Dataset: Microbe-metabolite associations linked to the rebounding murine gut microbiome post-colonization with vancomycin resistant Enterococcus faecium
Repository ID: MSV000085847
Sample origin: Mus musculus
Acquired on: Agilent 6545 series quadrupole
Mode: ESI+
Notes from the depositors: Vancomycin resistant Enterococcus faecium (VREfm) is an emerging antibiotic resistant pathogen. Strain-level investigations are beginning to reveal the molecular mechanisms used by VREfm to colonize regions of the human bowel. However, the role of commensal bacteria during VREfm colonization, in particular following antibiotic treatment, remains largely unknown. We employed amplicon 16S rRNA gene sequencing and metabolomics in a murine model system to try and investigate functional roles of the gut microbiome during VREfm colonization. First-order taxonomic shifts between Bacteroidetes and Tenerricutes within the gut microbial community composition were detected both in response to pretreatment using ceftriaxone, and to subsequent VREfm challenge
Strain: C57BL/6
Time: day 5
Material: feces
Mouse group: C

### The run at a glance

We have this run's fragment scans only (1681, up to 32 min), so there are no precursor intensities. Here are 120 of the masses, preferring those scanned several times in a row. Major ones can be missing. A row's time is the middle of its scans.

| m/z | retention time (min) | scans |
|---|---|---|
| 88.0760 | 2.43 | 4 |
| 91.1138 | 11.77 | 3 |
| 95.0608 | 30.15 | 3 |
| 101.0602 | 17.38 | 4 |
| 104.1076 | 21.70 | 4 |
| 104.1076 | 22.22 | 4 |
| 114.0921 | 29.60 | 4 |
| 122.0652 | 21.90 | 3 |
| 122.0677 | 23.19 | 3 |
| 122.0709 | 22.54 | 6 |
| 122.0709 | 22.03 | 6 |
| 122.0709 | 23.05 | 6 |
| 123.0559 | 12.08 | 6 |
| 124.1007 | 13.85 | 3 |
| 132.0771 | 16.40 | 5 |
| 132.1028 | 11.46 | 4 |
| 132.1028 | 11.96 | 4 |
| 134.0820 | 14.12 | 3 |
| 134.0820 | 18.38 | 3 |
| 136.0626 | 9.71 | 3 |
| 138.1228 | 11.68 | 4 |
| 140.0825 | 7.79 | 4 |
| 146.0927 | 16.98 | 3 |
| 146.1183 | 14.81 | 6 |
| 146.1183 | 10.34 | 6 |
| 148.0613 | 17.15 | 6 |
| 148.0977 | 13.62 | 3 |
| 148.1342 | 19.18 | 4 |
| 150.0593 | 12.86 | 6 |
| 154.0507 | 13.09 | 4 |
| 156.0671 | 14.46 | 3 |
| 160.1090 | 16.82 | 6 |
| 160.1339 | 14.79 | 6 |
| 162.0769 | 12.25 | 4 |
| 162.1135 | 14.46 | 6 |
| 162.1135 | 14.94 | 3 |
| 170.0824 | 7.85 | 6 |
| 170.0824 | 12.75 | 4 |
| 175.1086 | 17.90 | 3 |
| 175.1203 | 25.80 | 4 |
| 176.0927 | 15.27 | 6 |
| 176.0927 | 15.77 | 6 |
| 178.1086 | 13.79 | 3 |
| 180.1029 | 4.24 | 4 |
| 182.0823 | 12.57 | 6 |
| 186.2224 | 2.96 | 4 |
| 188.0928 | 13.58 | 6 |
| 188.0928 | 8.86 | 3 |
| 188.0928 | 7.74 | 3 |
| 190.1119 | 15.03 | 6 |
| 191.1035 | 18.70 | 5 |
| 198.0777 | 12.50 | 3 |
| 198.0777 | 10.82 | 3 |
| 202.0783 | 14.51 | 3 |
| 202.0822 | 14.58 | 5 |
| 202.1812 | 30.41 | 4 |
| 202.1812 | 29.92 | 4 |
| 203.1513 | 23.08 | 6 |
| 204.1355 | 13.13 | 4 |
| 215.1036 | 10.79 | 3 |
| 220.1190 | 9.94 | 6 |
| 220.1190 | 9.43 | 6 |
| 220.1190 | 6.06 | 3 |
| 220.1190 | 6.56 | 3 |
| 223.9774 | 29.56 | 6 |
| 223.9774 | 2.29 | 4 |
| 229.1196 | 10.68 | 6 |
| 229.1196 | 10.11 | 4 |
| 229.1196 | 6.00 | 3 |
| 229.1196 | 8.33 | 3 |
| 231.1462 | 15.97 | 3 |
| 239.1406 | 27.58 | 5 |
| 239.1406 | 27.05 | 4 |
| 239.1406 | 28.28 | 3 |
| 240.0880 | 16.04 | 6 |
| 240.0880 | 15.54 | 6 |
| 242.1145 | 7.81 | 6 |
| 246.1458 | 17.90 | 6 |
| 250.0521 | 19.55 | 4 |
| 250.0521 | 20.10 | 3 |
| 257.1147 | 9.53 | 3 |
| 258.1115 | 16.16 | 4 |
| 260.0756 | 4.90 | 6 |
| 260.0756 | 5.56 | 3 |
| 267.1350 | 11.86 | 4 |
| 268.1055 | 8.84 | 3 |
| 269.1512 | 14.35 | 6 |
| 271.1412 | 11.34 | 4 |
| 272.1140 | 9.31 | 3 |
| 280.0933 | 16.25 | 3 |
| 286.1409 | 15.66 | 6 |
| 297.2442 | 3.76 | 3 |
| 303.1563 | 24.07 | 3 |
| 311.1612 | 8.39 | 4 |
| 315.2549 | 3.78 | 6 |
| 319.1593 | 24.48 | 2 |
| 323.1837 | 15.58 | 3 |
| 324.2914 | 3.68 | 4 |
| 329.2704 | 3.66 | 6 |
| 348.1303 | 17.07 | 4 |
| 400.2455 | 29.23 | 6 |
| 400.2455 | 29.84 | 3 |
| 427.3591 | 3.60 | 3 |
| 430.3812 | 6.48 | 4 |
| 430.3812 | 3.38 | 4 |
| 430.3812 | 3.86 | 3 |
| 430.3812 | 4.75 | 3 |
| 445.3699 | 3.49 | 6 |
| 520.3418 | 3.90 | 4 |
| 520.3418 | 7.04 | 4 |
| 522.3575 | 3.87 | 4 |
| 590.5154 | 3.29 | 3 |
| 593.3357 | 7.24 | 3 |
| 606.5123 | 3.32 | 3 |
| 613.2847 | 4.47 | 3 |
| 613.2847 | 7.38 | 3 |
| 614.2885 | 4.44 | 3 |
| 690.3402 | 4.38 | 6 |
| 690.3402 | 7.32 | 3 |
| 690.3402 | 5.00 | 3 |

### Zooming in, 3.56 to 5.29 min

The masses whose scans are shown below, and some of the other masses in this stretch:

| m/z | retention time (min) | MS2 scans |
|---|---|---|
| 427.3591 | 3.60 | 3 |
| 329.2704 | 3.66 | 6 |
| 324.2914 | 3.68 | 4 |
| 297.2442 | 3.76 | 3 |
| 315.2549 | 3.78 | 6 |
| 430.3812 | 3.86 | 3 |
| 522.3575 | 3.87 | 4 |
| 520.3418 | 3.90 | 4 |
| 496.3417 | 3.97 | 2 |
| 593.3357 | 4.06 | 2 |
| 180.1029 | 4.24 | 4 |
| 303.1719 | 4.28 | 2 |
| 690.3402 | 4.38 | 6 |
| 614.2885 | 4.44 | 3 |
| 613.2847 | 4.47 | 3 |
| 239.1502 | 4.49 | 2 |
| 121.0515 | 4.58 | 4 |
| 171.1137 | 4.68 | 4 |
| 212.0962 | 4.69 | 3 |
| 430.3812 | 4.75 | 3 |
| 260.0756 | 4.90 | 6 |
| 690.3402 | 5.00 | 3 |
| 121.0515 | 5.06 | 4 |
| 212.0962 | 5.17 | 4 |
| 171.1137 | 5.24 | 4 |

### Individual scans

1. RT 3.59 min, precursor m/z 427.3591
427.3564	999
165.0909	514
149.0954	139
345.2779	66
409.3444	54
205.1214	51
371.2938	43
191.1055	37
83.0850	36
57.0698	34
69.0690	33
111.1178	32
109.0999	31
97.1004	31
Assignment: Composition C29H47O2+; not identified further. Class: Prenol lipids.
Possible structures for C29H46O2 [M+H]+ (probability):
  CC(C)=CCCC(C)=CCCC(C)CCCC1(C)CCc2c(C)c(O)c(C)c(C)c2O1 (43%)
  C=CC(C(C)CCC=C(C)CCCC(C)C)C1(C)CCc2c(C)c(O)c(C)c(C)c2O1 (5%)
  CC(C)=CCCC(C)=CCCC(C)=CCCC(C)CCc1c(C)c(O)c(C)c(C)c1O (3%)
  not listed (49%)

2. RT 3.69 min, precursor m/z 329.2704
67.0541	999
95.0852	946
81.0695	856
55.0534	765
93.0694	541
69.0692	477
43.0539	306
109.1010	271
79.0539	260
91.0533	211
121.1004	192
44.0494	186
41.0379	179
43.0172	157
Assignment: Likely formula C19H36O4 ([M+H]+, ion C19H37O4+). Class: Fatty Acyls.

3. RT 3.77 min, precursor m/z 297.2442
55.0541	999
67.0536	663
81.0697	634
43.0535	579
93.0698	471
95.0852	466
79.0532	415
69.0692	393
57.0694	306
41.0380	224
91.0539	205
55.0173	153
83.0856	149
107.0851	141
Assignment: Assigned product ions: 95.0852 C7H11+, 93.0698 C7H9+, 81.0697 C6H9+, 67.0536 C5H7+, 55.0541 C4H7+, 43.0535 C3H7+. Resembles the [M+H-H2O]+ spectrum of MG 16:1 (m/z 311.2581); the precursor differs by -CH2. That gives C18H33O3+. The scaffold is a hypothesis.

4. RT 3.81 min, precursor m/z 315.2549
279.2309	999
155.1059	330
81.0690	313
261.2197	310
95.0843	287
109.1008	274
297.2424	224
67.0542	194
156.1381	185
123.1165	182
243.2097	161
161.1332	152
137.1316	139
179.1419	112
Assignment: Composition C18H35O4+; not identified further.

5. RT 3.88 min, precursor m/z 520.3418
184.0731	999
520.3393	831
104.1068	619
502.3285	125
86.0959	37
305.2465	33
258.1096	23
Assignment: Fragments are those of a lysophosphatidylcholine. Mass fits LPC 18:2, C26H50NO7P, as [M+H]+.

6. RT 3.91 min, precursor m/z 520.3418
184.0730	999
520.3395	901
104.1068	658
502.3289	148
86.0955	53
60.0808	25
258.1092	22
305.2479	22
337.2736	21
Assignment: LPC 18:2, C26H50NO7P, [M+H]+; lysophosphatidylcholine by its class-specific fragments.

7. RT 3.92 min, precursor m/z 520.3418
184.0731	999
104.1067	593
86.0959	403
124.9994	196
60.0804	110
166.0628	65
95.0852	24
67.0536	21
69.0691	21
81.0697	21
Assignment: Assigned ions: 184.0731 C5H15NO4P+, 124.9994 C2H6O4P+, 104.1067 C5H14NO+, 86.0959 C5H12N+. Level 3: LPC 18:2 | C26H50NO7P | [M+H]+.

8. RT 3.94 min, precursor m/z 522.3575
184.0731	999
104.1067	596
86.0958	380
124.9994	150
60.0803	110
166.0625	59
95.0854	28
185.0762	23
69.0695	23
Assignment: Assigned product ions: 184.0731 C5H15NO4P+, 104.1067 C5H14NO+, 86.0958 C5H12N+. Level 3: LPC 18:1 | C26H52NO7P | [M+H]+.

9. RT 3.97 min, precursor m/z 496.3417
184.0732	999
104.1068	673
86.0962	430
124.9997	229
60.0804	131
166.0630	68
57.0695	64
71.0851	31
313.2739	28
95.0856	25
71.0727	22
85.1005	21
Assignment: Level 3: LPC 16:0 | C24H50NO7P | [M+H]+.

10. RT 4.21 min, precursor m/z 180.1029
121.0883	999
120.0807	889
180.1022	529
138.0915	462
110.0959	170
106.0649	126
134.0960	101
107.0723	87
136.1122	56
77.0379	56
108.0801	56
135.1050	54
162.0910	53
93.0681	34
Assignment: Composition C10H14NO2+; not identified further. Class: Pyridines and derivatives.

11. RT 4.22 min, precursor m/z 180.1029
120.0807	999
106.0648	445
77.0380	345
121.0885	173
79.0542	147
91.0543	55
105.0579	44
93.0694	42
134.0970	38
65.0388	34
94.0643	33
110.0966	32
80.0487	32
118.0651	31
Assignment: Fragments: 120.0807 C8H10N+, 106.0648 C7H8N+, 93.0694 C7H9+, 91.0543 C7H7+, 79.0542 C6H7+, 77.0380 C6H5+. Likely formula C10H13NO2 ([M+H]+, ion C10H14NO2+).
Possible structures (probability):
  3-(2,6-dimethyl-3-pyridinyl)propanoic acid, Cc1ccc(CCC(=O)O)c(C)n1 as [M+H]+ (7%)
  3-(4,6-dimethyl-3-pyridinyl)propanoic acid, Cc1cc(C)c(CCC(=O)O)cn1 as [M+H]+ (4%)
  Sulcatin, Cc1cc[n+](C)cc1CCC(=O)O as [M+H]+ (4%)
  not listed (85%)

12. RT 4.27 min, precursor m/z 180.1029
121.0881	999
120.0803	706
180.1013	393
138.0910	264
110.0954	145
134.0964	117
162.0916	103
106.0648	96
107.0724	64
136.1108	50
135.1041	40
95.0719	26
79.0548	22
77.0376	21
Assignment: Fragment formulas: 162.0916 C10H12NO+, 138.0910 C8H12NO+, 134.0964 C9H12N+, 120.0803 C8H10N+, 110.0954 C7H12N+, 106.0648 C7H8N+. Composition C10H14NO2+; not identified further. Class: Pyridines and derivatives.

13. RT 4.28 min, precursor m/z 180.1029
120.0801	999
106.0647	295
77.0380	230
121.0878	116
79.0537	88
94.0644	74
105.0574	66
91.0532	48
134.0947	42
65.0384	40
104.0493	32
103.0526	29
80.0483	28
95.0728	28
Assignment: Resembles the [M+H]+ spectrum of 2-Hydroxy-N-phenylpropanamide (CC(O)C(=O)Nc1ccccc1, m/z 166.0863); the precursor differs by +CH2. Ion C10H14NO2+, neutral C10H13NO2. The scaffold is a hypothesis.

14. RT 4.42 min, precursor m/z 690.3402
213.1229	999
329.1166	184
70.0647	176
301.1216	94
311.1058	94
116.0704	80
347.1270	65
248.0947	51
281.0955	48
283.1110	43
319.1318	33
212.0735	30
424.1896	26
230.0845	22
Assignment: Composition C30H52N5O11S+; not identified further.

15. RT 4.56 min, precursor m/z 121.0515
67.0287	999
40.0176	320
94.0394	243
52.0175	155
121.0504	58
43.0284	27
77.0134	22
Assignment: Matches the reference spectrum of Purine. Formula C5H4N4, ion [M+H]+, structure c1ncc2nc[nH]c2n1. Compound class: Organoheterocyclic compounds / Imidazopyrimidines.

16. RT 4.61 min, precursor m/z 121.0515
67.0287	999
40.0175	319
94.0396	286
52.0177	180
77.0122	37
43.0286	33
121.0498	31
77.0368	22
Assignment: Losses: CHN (hydrogen cyanide) to 94.0396. Purine, C5H4N4, [M+H]+, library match (level 2). SMILES c1nc2cncnc2[nH]1. Belongs to Imidazopyrimidines.

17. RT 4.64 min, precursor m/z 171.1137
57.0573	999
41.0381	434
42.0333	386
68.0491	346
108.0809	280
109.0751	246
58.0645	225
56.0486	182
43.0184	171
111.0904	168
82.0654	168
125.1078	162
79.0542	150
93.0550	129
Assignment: Composition C8H15N2O2+; not identified further.

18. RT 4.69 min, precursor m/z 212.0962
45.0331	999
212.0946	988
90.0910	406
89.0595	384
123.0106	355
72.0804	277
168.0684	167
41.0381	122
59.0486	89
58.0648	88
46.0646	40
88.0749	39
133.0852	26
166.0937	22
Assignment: Assigned product ions: 90.0910 C4H12NO+, 45.0331 C2H5O+. Composition C7H18NO4S+; not identified further. Class: Organic sulfonic acids and derivatives.

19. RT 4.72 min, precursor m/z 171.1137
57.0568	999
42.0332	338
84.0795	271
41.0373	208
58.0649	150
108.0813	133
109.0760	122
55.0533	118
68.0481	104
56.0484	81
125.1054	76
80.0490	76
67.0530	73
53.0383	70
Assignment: Peaks explained: 109.0760 C6H9N2+, 108.0813 C7H10N+, 80.0490 C5H6N+, 58.0649 C3H8N+, 55.0533 C4H7+, 42.0332 C2H4N+. Likely formula C8H14N2O2 ([M+H]+, ion C8H15N2O2+).

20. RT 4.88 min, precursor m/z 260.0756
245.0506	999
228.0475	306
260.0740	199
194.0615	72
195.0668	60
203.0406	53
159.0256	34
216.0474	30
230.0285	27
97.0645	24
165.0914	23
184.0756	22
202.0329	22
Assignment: Likely formula C14H13NO2S ([M+H]+, ion C14H14NO2S+).
Possible structures for C14H13NO2S [M+H]+ (probability):
  COC(=O)C1=CSC(C)c2c1[nH]c1ccccc21 (7%)
  3,7-dimethoxy-10H-phenothiazine, COc1ccc2c(c1)Sc1cc(OC)ccc1N2 (6%)
  not listed (87%)

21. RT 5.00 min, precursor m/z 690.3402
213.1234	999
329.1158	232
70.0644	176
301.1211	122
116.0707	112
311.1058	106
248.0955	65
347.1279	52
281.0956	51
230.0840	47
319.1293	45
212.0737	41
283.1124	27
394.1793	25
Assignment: Peaks explained: 213.1234 C10H17N2O3+, 116.0707 C5H10NO2+, 70.0644 C4H8N+. Composition C30H52N5O11S+; not identified further.

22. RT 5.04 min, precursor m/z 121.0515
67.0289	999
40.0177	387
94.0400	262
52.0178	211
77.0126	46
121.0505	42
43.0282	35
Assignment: Putatively Purine (C5H4N4, [M+H]+): c1ncc2nc[nH]c2n1. (Imidazopyrimidines)

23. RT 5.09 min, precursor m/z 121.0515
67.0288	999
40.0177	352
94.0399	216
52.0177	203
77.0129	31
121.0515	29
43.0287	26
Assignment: Level 2: Purine | C5H4N4 | [M+H]+ | c1ncc2nc[nH]c2n1. Class: Organoheterocyclic compounds / Imidazopyrimidines.

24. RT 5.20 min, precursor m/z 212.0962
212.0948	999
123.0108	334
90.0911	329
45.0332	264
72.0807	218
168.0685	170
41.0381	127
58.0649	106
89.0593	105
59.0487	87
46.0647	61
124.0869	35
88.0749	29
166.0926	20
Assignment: Composition C7H18NO4S+; not identified further. Class: Organic sulfonic acids and derivatives.

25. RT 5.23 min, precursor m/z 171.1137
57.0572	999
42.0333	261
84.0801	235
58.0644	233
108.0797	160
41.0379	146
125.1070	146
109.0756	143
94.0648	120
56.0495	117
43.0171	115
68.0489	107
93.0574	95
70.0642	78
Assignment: Likely formula C8H14N2O2 ([M+H]+, ion C8H15N2O2+).

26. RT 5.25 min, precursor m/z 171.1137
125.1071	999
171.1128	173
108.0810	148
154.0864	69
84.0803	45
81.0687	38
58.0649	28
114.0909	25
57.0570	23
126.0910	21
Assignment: Likely formula C8H14N2O2 ([M+H]+, ion C8H15N2O2+). Class: Carboxylic acids and derivatives.

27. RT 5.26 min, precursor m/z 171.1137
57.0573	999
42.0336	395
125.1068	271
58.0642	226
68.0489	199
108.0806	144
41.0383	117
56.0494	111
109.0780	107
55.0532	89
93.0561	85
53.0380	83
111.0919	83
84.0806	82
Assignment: Likely formula C8H14N2O2 ([M+H]+, ion C8H15N2O2+).

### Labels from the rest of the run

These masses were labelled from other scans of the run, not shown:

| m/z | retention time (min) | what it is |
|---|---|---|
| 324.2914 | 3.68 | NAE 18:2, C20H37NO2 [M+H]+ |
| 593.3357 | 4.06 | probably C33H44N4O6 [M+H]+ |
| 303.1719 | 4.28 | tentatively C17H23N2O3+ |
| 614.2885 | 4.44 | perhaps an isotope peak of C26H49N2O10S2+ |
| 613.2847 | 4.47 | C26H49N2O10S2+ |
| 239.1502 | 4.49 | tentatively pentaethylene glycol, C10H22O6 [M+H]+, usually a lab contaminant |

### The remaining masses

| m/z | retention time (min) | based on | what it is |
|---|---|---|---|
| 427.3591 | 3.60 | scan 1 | C29H47O2+ |
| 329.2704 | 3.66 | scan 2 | probably C19H36O4 [M+H]+ |
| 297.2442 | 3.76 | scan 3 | C18H33O3+ |
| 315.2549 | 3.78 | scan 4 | C18H35O4+ |
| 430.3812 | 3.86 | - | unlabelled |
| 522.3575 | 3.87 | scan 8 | LPC 18:1, C26H52NO7P [M+H]+ |
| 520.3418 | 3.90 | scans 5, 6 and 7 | LPC 18:2, C26H50NO7P [M+H]+ |
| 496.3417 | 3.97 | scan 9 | LPC 16:0, C24H50NO7P [M+H]+ |
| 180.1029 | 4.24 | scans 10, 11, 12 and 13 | probably C10H13NO2 [M+H]+ |
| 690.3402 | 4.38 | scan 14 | C30H52N5O11S+ |
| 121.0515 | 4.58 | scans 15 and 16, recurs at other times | putatively Purine, C5H4N4 [M+H]+ (perhaps background, or a peak's tail) |
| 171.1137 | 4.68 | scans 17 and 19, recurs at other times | probably C8H14N2O2 [M+H]+ (perhaps background, or a peak's tail) |
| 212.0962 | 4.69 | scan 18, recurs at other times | C7H18NO4S+ (perhaps background, or a peak's tail) |
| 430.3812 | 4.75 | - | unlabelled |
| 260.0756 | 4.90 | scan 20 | probably C14H13NO2S [M+H]+ |
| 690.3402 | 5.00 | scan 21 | C30H52N5O11S+ |
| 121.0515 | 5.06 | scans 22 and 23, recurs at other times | putatively Purine, C5H4N4 [M+H]+ (perhaps background, or a peak's tail) |
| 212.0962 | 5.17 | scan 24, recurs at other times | C7H18NO4S+ (perhaps background, or a peak's tail) |
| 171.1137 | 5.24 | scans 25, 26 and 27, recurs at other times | probably C8H14N2O2 [M+H]+ (perhaps background, or a peak's tail) |